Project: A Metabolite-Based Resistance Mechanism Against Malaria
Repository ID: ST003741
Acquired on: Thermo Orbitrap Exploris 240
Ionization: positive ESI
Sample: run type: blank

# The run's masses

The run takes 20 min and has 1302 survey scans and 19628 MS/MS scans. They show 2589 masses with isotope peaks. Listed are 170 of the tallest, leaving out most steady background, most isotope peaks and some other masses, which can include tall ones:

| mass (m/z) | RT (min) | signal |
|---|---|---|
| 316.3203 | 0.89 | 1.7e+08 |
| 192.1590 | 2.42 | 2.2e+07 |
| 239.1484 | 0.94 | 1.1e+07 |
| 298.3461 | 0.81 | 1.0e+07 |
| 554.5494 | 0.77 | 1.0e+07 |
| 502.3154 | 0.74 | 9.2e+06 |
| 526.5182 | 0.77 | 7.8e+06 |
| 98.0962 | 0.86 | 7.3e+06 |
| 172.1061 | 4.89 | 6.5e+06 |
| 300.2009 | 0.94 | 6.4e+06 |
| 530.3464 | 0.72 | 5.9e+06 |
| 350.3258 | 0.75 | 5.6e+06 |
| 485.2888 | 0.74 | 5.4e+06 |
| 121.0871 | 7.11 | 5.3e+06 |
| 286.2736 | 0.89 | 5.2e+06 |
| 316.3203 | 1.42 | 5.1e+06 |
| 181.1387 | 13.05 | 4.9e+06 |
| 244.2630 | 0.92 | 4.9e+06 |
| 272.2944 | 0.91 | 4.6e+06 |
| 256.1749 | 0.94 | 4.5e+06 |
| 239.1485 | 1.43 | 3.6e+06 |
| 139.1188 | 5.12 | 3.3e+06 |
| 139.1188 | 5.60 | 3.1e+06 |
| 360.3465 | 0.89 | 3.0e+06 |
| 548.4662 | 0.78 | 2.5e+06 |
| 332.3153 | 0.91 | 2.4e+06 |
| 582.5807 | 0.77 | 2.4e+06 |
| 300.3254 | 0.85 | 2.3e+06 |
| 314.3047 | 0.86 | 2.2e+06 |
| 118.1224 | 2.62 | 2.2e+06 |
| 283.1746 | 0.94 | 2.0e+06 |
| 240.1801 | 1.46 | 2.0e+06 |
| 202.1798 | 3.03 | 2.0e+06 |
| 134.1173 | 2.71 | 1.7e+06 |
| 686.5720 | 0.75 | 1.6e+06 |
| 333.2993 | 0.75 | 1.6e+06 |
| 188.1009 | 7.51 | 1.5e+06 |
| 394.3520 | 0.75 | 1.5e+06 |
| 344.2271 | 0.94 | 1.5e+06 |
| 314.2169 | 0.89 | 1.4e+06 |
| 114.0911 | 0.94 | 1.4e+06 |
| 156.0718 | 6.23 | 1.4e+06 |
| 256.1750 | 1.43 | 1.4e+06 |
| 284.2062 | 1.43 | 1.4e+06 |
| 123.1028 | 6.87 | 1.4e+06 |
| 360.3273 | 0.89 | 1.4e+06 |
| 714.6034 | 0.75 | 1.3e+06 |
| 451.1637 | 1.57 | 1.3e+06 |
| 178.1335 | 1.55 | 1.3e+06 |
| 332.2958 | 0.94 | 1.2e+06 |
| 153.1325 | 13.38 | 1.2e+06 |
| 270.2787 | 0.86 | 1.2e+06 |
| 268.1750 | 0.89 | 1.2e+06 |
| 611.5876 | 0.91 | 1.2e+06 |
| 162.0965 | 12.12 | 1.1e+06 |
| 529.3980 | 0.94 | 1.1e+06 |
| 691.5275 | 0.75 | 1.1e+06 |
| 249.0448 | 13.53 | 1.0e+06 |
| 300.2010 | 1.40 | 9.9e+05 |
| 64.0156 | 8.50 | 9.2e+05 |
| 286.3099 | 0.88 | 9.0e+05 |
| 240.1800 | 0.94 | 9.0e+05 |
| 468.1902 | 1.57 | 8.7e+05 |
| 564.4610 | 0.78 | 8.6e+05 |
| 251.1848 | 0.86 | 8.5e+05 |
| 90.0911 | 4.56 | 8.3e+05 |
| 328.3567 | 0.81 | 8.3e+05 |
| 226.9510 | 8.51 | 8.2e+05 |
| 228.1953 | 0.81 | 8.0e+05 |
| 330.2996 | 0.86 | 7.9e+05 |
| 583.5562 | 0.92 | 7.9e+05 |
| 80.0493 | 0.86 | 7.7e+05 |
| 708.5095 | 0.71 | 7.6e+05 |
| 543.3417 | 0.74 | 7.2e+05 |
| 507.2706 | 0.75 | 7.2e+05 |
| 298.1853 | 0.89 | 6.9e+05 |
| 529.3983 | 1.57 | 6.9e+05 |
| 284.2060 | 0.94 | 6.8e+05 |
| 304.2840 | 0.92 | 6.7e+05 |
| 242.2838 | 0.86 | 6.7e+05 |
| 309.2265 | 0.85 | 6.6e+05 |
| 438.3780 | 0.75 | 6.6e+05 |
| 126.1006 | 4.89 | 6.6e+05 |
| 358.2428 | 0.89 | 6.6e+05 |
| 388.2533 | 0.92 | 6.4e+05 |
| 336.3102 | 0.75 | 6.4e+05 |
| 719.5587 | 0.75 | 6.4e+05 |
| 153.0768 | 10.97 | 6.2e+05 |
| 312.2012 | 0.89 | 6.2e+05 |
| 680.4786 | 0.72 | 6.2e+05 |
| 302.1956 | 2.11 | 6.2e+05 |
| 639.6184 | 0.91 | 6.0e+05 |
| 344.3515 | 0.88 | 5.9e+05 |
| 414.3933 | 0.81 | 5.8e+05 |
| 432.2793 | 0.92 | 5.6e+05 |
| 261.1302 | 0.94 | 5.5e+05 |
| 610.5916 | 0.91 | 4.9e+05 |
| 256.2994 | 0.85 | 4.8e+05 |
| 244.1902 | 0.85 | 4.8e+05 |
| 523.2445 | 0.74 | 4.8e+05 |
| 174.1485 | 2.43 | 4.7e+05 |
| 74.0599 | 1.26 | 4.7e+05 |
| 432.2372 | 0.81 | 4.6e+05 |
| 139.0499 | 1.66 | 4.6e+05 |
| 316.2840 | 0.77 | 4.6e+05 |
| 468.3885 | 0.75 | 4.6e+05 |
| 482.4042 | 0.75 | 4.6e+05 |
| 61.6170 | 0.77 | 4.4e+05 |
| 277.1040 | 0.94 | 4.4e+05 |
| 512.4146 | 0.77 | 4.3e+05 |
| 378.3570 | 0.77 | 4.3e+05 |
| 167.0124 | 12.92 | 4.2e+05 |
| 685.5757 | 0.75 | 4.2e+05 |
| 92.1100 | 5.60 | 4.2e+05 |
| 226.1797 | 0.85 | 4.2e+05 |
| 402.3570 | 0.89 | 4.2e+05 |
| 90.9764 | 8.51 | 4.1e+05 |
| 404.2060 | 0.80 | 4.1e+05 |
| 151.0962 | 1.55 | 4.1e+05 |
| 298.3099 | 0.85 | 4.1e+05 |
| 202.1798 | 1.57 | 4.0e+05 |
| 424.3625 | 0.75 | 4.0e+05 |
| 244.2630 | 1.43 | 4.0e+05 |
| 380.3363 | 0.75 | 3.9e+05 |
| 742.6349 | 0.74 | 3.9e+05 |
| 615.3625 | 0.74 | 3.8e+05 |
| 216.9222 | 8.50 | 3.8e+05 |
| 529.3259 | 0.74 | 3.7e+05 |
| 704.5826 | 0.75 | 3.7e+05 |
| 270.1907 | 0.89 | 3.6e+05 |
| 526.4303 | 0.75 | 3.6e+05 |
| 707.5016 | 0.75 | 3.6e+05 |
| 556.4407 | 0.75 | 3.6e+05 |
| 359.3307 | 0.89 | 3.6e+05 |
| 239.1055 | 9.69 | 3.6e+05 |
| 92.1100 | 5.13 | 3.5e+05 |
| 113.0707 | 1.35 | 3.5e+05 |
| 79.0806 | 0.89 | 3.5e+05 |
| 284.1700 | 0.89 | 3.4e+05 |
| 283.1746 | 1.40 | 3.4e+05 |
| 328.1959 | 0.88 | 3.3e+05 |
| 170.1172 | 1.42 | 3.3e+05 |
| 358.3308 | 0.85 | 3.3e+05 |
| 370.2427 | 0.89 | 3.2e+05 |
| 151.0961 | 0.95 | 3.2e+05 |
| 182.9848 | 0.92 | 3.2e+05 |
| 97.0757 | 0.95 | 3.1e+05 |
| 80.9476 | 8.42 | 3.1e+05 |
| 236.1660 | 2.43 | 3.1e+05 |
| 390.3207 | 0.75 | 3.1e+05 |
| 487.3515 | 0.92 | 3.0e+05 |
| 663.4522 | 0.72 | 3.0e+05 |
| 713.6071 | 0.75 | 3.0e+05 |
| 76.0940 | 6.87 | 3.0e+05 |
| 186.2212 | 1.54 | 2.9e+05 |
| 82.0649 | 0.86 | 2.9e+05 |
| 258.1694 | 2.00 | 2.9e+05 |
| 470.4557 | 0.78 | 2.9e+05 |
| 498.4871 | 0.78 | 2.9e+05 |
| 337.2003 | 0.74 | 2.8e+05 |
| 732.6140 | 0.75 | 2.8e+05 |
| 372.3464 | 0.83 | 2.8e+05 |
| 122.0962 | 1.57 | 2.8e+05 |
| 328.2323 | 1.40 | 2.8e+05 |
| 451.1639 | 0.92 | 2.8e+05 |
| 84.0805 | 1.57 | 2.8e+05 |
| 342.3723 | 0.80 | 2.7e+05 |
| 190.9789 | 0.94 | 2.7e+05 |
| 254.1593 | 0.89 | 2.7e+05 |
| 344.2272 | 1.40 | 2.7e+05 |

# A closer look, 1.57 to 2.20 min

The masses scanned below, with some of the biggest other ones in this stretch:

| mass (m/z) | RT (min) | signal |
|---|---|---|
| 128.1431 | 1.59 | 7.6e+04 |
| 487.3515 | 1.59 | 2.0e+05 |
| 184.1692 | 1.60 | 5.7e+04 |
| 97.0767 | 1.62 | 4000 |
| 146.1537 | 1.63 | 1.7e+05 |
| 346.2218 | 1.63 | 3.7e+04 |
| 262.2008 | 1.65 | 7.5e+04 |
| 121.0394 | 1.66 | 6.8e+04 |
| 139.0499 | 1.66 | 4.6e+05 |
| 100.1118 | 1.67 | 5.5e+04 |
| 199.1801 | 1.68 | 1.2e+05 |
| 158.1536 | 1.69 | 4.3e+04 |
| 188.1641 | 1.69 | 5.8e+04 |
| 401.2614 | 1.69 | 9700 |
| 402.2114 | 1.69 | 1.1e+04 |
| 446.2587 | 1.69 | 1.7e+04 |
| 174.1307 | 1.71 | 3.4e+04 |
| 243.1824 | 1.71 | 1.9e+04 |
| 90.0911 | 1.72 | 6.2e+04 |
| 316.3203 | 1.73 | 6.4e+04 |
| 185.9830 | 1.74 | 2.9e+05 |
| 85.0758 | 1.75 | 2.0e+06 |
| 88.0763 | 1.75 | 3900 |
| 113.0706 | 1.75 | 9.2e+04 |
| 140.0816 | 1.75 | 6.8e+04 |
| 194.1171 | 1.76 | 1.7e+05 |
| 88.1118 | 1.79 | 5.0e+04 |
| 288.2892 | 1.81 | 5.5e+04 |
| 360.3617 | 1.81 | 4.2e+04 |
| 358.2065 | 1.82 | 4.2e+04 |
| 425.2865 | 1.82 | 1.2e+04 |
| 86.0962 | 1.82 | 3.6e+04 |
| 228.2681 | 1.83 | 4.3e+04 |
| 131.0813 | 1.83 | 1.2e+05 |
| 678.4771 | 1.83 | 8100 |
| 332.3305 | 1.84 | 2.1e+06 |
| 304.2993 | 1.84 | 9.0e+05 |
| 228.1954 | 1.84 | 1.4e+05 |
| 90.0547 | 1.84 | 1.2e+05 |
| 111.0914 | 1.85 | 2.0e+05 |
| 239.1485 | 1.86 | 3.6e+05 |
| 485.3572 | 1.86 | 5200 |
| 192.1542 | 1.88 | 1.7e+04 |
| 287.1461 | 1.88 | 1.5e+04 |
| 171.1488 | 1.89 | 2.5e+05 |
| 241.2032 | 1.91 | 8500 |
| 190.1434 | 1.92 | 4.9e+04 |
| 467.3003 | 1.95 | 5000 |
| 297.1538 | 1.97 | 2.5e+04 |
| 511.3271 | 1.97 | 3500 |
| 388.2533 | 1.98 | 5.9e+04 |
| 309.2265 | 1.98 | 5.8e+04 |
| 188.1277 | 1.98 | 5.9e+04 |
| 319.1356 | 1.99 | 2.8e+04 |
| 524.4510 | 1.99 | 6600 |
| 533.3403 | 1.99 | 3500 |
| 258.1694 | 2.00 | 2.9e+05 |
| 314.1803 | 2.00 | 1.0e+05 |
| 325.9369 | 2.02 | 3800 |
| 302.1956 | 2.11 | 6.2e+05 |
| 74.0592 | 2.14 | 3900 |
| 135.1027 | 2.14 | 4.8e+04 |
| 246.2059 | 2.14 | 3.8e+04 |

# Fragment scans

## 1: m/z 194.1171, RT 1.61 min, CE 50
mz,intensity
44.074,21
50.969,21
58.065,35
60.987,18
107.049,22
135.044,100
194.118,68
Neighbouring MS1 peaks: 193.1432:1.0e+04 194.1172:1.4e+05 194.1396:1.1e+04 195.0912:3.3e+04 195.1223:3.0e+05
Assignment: Precursor loses C3H9N to 135.044. Formula: undetermined. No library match.

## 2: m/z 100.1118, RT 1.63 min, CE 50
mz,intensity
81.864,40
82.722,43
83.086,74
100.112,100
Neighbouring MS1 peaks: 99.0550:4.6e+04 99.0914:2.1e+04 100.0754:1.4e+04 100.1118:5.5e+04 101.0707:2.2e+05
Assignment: Composition C6H14N+; not identified further. A better scan would help confirm this.

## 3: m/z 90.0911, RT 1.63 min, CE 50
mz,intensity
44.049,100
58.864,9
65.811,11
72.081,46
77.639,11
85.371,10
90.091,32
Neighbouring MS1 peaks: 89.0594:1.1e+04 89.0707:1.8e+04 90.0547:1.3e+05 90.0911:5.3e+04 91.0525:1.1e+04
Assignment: Ion C4H12NO+, likely [M+H]+ of C4H11NO; structure open. Confidence 0.99. The spectrum may be mixed.
Structure candidates for C4H11NO [M+H]+, most likely first:
- 2-(ethylamino)ethanol, CCNCCO 27%
- Dimethylethanolamine, CN(C)CCO 25%
- 3-(methylamino)propan-1-ol, CNCCCO 5%
- not listed 43%
Annotated peaks:
- 90.091: precursor
- 72.081: C4H10N+ (H2O lost)
- 44.049: C2H6N+ (C2H6O lost)

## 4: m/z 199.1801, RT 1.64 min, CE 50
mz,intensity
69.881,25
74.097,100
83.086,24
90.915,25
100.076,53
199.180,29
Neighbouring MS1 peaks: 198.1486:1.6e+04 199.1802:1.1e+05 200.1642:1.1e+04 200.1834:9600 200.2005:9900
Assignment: Ion C11H23N2O+, likely [M+H]+ of C11H22N2O; structure open. Confidence 0.90.
Structure candidates for C11H22N2O [M+H]+, most likely first:
- 3-cyclohexyl-1,1-diethylurea, CCN(CC)C(=O)NC1CCCCC1 26%
- 1-butyl-3-cyclohexylurea, CCCCNC(=O)NC1CCCCC1 6%
- not listed 68%
Annotated peaks:
- 199.180: precursor
- 100.076: C5H10NO+ (C6H13N lost)
- 83.086: C6H11+
- 74.097: C4H12N+

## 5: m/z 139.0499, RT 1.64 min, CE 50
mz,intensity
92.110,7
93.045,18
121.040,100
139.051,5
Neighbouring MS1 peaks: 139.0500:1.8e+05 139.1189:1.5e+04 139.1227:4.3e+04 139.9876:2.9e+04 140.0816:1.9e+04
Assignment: Ion C6H7N2O2+, likely [M+H]+ of C6H6N2O2; structure open. Confidence 0.74.
Structure candidates for C6H6N2O2 [M+H]+, most likely first:
- Nicoxamat, O=C(NO)c1cccnc1 25%
- Urocanic acid, O=C(O)C=Cc1cnc[nH]1 13%
- O=C(CO)c1cnccn1 (in silico) 4%
- not listed 58%
Annotated peaks:
- 139.051: precursor
- 121.040: C6H5N2O+ (H2O lost)
- 93.045: C5H5N2+ (CH2O2 lost)

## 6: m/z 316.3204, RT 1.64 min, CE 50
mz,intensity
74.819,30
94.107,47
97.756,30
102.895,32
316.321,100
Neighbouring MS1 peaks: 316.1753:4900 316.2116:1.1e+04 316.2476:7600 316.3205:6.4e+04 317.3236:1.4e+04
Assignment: Ion formula probably C19H42NO2+. A better scan would help confirm this. Much of the strong signal is not assigned to this ion.

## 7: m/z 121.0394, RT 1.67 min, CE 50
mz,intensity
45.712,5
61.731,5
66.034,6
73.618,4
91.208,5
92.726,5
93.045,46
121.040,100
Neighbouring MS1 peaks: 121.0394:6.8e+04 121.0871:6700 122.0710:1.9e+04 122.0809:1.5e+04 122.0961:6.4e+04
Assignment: Elutes with scan 5, and the two masses fit one molecule, C6H6N2O2, as [M+H]+ there and [M+H-H2O]+ here. So this ion is probably C6H5N2O+.
Structure candidates for C6H4N2O [M+H]+, most likely first:
- 2-formylpyrrole-1-carbonitrile, N#Cn1cccc1C=O 4%
- pyrrolo[1,2-a]imidazol-5-one, O=C1C=Cc2nccn21 4%
- 5-formyl-1H-pyrrole-2-carbonitrile, N#Cc1ccc(C=O)[nH]1 4%
- not listed 88%
Annotated peaks:
- 121.040: precursor
- 93.045: C5H5N2+ (CO lost)
- 66.034: C4H4N+ (C2HNO lost)

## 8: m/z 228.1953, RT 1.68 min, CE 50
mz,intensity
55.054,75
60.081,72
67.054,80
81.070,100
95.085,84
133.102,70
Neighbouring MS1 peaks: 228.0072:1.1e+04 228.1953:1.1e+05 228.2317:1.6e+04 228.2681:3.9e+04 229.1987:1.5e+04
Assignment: Composition C13H26NO2+; not identified further. Confidence 1.00.
Annotated peaks:
- 95.085: C7H11+
- 81.070: C6H9+
- 67.054: C5H7+
- 60.081: C3H10N+
- 55.054: C4H7+

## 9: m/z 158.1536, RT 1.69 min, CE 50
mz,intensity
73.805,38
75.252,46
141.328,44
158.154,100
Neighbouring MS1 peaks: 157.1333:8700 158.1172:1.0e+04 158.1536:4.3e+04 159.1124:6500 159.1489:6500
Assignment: Ion formula probably C9H20NO+. A better scan would help confirm this. Much of the strong signal is not assigned to this ion.

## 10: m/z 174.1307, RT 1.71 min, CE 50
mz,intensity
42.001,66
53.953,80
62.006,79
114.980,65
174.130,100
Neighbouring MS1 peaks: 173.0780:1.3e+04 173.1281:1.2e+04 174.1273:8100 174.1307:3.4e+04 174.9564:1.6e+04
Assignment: Composition C9H20NS+; not identified further. A better scan would help confirm this. Much of the strong signal is not assigned to this ion.

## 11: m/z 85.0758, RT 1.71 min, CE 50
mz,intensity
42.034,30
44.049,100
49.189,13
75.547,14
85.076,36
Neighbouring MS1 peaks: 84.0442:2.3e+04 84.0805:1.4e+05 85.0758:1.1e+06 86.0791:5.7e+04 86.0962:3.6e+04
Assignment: Composition C4H9N2+; not identified further. Confidence 0.98.
Annotated peaks:
- 85.076: precursor
- 44.049: C2H6N+ (C2H3N lost)
- 42.034: C2H4N+ (C2H5N lost)

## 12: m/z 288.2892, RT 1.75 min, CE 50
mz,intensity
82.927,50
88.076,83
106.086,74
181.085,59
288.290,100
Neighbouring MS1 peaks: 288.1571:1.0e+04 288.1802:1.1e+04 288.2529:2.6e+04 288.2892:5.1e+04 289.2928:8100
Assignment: Composition C17H38NO2+; not identified further. Confidence 1.00.
Annotated peaks:
- 288.290: precursor
- 106.086: C4H12NO2+
- 88.076: C4H10NO+

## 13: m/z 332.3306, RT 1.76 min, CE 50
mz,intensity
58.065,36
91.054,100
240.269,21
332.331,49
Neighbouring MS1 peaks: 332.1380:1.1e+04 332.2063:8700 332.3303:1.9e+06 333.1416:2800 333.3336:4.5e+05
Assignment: Benzyl-dimethyl-tetradecylammonium, CCCCCCCCCCCCCC[N+](C)(C)Cc1ccccc1 or a close isomer (C23H42N, [M]+). Confidence 0.97.
Annotated peaks:
- 332.331: precursor
- 240.269: C16H34N+ (C7H8 lost)
- 91.054: C7H7+
- 58.065: C3H8N+

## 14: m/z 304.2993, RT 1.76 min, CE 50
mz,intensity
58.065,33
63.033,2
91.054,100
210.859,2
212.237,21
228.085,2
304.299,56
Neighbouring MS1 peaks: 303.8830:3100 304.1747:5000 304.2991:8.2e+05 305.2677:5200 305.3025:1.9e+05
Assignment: Composition C21H38N+; not identified further. Confidence 1.00. Likely class: Benzene and substituted derivatives.
Annotated peaks:
- 304.299: precursor
- 212.237: C14H30N+ (C7H8 lost)
- 91.054: C7H7+
- 58.065: C3H8N+

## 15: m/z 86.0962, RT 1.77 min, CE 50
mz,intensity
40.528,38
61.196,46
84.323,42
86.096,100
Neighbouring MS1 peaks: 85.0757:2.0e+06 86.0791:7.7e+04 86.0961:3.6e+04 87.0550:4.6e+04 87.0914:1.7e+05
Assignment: Ion formula probably C5H12N+. A better scan would help confirm this. The spectrum may be mixed.

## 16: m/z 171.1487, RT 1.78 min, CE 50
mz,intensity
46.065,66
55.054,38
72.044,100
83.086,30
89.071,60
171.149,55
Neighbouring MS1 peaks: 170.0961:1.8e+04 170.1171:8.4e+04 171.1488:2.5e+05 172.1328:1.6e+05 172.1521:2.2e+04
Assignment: C9H18N2O, seen as [M+H]+; assigned to 3-Cyclohexyl-1,1-dimethylurea, CN(C)C(=O)NC1CCCCC1. Confidence 0.92.
Structure candidates for C9H18N2O [M+H]+, most likely first:
- 3-Cyclohexyl-1,1-dimethylurea, CN(C)C(=O)NC1CCCCC1 92%
- not listed 8%
Annotated peaks:
- 171.149: precursor
- 89.071: C3H9N2O+ (C6H10 lost)
- 83.086: C6H11+ (piece *C1CCCCC1)
- 72.044: C3H6NO+ (C6H13N lost)
- 55.054: C4H7+
- 46.065: C2H8N+

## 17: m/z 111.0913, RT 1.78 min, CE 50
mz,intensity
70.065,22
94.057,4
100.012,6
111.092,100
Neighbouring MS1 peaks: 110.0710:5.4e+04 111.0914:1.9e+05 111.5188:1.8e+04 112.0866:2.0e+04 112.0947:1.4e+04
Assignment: Composition C6H11N2+; not identified further. Confidence 0.96.
Annotated peaks:
- 111.092: precursor
- 70.065: C4H8N+ (C2H3N lost)

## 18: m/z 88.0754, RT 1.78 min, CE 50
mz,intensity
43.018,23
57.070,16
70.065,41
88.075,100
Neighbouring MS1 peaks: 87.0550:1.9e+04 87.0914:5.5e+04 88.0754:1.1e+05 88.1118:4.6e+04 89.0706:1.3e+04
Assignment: Composition C4H10NO+; not identified further. Confidence 0.95.
Annotated peaks:
- 88.075: precursor
- 70.065: C4H8N+ (H2O lost)
- 43.018: C2H3O+ (C2H7N lost)

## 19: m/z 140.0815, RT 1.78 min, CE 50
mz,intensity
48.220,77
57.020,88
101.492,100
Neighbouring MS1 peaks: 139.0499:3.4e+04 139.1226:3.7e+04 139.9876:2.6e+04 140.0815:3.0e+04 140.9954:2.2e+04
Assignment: Ion formula probably C6H10N3O+. A better scan would help confirm this. Much of the strong signal is not assigned to this ion. The spectrum may be mixed.

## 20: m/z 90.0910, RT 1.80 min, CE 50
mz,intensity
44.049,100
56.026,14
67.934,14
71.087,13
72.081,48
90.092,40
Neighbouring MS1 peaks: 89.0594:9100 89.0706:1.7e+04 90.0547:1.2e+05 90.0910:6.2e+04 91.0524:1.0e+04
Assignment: Composition C4H12NO+; not identified further. Confidence 0.99.
Structure candidates for C4H11NO [M+H]+, most likely first:
- Dimethylethanolamine, CN(C)CCO 10%
- not listed 90%
Annotated peaks:
- 90.092: precursor
- 72.081: C4H10N+ (H2O lost)
- 44.049: C2H6N+ (C2H6O lost)

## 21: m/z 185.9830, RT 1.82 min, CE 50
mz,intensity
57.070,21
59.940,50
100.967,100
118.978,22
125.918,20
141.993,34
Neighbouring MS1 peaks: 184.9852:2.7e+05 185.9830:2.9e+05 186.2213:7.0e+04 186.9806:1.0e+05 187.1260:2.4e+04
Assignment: Reads as inorganic or metal-containing ion. Confidence 0.80.

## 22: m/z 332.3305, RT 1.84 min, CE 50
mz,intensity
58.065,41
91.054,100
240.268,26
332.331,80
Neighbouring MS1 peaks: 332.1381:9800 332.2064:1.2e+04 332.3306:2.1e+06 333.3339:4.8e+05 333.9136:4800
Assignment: Benzyl-dimethyl-tetradecylammonium, CCCCCCCCCCCCCC[N+](C)(C)Cc1ccccc1 or a close isomer (C23H42N, [M]+). Confidence 0.97. Likely class: Benzene and substituted derivatives.
Annotated peaks:
- 332.331: precursor
- 240.268: C16H34N+ (C7H8 lost)
- 91.054: C7H7+
- 58.065: C3H8N+

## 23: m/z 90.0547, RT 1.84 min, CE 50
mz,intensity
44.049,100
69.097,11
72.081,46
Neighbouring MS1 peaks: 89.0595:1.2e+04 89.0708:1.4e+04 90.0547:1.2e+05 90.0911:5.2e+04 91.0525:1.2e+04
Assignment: Ion C3H8NO2+, likely [M+H]+ of C3H7NO2; structure open. Confidence 1.00.
Structure candidates for C3H7NO2 [M+H]+, most likely first:
- Alanine, CC(N)C(=O)O 22%
- Sarcosine, CNCC(=O)O 9%
- not listed 69%
Annotated peaks:
- 44.049: C2H6N+ (CH2O2 lost)

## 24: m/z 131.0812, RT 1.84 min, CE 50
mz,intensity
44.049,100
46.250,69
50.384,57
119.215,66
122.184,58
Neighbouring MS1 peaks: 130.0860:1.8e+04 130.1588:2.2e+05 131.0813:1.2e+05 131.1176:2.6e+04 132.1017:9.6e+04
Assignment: Ion formula probably C5H11N2O2+. A better scan would help confirm this.

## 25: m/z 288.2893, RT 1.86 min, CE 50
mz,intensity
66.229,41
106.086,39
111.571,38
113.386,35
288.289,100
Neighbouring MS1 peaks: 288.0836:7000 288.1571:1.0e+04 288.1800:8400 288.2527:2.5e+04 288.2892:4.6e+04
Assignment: Composition C17H38NO2+; not identified further. A better scan would help confirm this. The spectrum may be mixed.

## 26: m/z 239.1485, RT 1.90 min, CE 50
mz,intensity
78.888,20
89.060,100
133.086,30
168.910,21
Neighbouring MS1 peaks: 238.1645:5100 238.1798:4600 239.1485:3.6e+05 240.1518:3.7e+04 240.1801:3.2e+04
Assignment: Ion C10H23O6+, likely [M+H]+ of C10H22O6; structure open. Confidence 0.87.
Structure candidates for C10H22O6 [M+H]+, most likely first:
- pentaethylene glycol, OCCOCCOCCOCCOCCO 37%
- not listed 63%
Annotated peaks:
- 133.086: C6H13O3+
- 89.060: C4H9O2+

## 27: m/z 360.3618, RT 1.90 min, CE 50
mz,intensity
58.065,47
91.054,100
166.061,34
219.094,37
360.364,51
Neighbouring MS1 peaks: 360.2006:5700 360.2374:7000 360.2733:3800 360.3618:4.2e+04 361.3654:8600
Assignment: Composition C25H46N+; not identified further. Confidence 1.00.
Annotated peaks:
- 360.364: precursor
- 91.054: C7H7+
- 58.065: C3H8N+

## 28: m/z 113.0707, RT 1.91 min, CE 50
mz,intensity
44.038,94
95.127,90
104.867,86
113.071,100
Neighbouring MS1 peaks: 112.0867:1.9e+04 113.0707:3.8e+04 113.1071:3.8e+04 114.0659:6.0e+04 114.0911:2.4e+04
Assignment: Ion formula probably C5H9N2O+. A better scan would help confirm this. The spectrum may be mixed.

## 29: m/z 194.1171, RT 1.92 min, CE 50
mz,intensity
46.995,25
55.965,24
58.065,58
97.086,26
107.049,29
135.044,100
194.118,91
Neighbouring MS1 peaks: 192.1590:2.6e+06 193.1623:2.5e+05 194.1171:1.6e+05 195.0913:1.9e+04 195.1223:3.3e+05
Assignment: Precursor loses C3H9N to 135.044. Formula: undetermined. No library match.

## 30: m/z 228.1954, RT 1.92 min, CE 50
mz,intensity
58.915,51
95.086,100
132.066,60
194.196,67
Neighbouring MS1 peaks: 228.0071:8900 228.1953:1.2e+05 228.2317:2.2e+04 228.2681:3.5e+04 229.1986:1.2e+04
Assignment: Composition C13H26NO2+; not identified further.

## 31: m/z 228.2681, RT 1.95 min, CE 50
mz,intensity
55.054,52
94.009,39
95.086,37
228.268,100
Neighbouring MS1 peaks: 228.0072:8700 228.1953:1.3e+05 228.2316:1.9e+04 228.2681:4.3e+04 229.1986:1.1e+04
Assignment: Ion formula probably C15H34N+. The spectrum may be mixed.

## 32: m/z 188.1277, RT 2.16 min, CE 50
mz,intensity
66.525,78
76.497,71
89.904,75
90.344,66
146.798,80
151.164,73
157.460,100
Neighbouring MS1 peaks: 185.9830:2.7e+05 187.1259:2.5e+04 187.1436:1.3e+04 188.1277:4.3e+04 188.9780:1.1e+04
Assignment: Ion formula probably C9H18NO3+. A better scan would help confirm this. Much of the strong signal is not assigned to this ion.

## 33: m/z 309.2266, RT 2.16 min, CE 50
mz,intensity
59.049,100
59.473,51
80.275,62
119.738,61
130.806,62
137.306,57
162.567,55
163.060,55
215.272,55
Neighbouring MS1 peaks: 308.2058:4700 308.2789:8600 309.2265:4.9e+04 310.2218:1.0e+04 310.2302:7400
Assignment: Ion formula probably C15H33O6+. Much of the strong signal is not assigned to this ion.

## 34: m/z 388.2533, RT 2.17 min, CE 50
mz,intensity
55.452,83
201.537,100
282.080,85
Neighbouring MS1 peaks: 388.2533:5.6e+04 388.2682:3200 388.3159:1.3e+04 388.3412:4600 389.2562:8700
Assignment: Ion formula probably C16H38NO9+. A better scan would help confirm this. Much of the strong signal is not assigned to this ion.

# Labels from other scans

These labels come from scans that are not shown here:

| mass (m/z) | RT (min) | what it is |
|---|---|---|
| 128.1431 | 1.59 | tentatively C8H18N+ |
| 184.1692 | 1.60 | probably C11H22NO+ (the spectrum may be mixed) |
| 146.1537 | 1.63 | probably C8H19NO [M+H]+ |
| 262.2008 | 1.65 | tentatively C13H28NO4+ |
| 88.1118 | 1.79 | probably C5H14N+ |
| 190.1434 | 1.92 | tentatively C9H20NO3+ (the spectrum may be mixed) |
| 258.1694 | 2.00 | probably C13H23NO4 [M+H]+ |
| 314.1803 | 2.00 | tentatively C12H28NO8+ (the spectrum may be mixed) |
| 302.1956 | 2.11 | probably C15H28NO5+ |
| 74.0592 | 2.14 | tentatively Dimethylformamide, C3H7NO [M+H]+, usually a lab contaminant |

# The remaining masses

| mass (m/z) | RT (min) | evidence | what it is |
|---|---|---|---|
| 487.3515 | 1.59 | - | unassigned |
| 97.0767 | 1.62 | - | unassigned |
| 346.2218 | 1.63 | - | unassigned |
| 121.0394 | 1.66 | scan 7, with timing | probably [M+H-H2O]+ of the molecule that gives 139.0499 (C6H6N2O2) |
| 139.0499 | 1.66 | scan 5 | probably C6H6N2O2 [M+H]+ |
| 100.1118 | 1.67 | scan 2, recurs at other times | probably C6H14N+ (perhaps background, or a peak's tail) |
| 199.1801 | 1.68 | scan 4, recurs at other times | probably C11H22N2O [M+H]+ (perhaps background, or a peak's tail) |
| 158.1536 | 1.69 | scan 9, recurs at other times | tentatively C9H20NO+ (the spectrum may be mixed) (perhaps background, or a peak's tail) |
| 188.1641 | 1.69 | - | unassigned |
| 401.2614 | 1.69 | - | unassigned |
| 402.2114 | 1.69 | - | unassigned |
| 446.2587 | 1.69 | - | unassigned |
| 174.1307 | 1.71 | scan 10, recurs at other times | probably C9H20NS+ (the spectrum may be mixed) (perhaps background, or a peak's tail) |
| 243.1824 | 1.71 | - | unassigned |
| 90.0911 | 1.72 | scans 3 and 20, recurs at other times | probably C4H11NO [M+H]+ (the spectrum may be mixed) (perhaps background, or a peak's tail) |
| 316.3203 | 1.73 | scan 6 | tentatively C19H42NO2+ (the spectrum may be mixed) |
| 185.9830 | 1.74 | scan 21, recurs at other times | probably an inorganic or metal-containing ion (perhaps background, or a peak's tail) |
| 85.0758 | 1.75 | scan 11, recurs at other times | C4H9N2+ (perhaps background, or a peak's tail) |
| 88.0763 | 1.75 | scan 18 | C4H10NO+ |
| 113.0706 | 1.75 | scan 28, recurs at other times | tentatively C5H9N2O+ (the spectrum may be mixed) (perhaps background, or a peak's tail) |
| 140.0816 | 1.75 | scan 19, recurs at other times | tentatively C6H10N3O+ (the spectrum may be mixed) (perhaps background, or a peak's tail) |
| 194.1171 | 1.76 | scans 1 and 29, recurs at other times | unassigned (perhaps background, or a peak's tail) |
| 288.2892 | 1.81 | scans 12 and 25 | C17H38NO2+ |
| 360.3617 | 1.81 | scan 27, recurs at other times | C25H46N+ (perhaps background, or a peak's tail) |
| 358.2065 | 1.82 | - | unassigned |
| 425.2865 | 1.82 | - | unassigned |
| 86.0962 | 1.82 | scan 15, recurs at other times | tentatively C5H12N+ (the spectrum may be mixed) (perhaps background, or a peak's tail) |
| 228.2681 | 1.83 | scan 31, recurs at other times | tentatively C15H34N+ (the spectrum may be mixed) (perhaps background, or a peak's tail) |
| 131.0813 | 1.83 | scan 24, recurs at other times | tentatively C5H11N2O2+ (perhaps background, or a peak's tail) |
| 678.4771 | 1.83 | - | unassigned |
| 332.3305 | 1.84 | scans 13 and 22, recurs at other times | Benzyl-dimethyl-tetradecylammonium or an isomer, C23H42N [M]+, usually a lab contaminant (perhaps background, or a peak's tail) |
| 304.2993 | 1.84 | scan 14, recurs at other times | C21H38N+ (perhaps background, or a peak's tail) |
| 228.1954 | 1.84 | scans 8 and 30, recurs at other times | C13H26NO2+ (perhaps background, or a peak's tail) |
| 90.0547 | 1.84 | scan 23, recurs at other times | probably C3H7NO2 [M+H]+ (perhaps background, or a peak's tail) |
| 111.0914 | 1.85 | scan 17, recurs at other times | C6H11N2+ (perhaps background, or a peak's tail) |
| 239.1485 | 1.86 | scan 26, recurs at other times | probably C10H22O6 [M+H]+ (perhaps background, or a peak's tail) |
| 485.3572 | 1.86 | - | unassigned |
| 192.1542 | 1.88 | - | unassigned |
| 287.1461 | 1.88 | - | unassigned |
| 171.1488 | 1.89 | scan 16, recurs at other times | 3-Cyclohexyl-1,1-dimethylurea, C9H18N2O [M+H]+ (perhaps background, or a peak's tail) |
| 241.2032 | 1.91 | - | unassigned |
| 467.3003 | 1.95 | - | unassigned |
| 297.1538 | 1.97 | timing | probably [M+H]+ of the molecule that gives 314.1803 (tentatively C12H24O8) |
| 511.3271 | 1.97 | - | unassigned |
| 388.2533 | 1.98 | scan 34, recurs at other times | tentatively C16H38NO9+ (the spectrum may be mixed) (perhaps background, or a peak's tail) |
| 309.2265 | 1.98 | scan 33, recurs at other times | tentatively C15H33O6+ (the spectrum may be mixed) (perhaps background, or a peak's tail) |
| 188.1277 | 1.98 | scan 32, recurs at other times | tentatively C9H18NO3+ (the spectrum may be mixed) (perhaps background, or a peak's tail) |
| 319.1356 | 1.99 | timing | probably [M+Na]+ of the molecule that gives 314.1803 (tentatively C12H24O8) |
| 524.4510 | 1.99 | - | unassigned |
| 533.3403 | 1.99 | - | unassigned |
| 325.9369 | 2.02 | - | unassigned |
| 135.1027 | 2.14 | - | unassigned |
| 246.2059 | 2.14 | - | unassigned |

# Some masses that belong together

- At 1.66 min, 2 masses probably come from one molecule, C6H6N2O2: 139.0499 [M+H]+ and 121.0394 [M+H-H2O]+.
- At 2.00 min, 3 masses probably come from one molecule, C12H24O8: 314.1803 [M+NH4]+, 297.1538 [M+H]+ and 319.1356 [M+Na]+.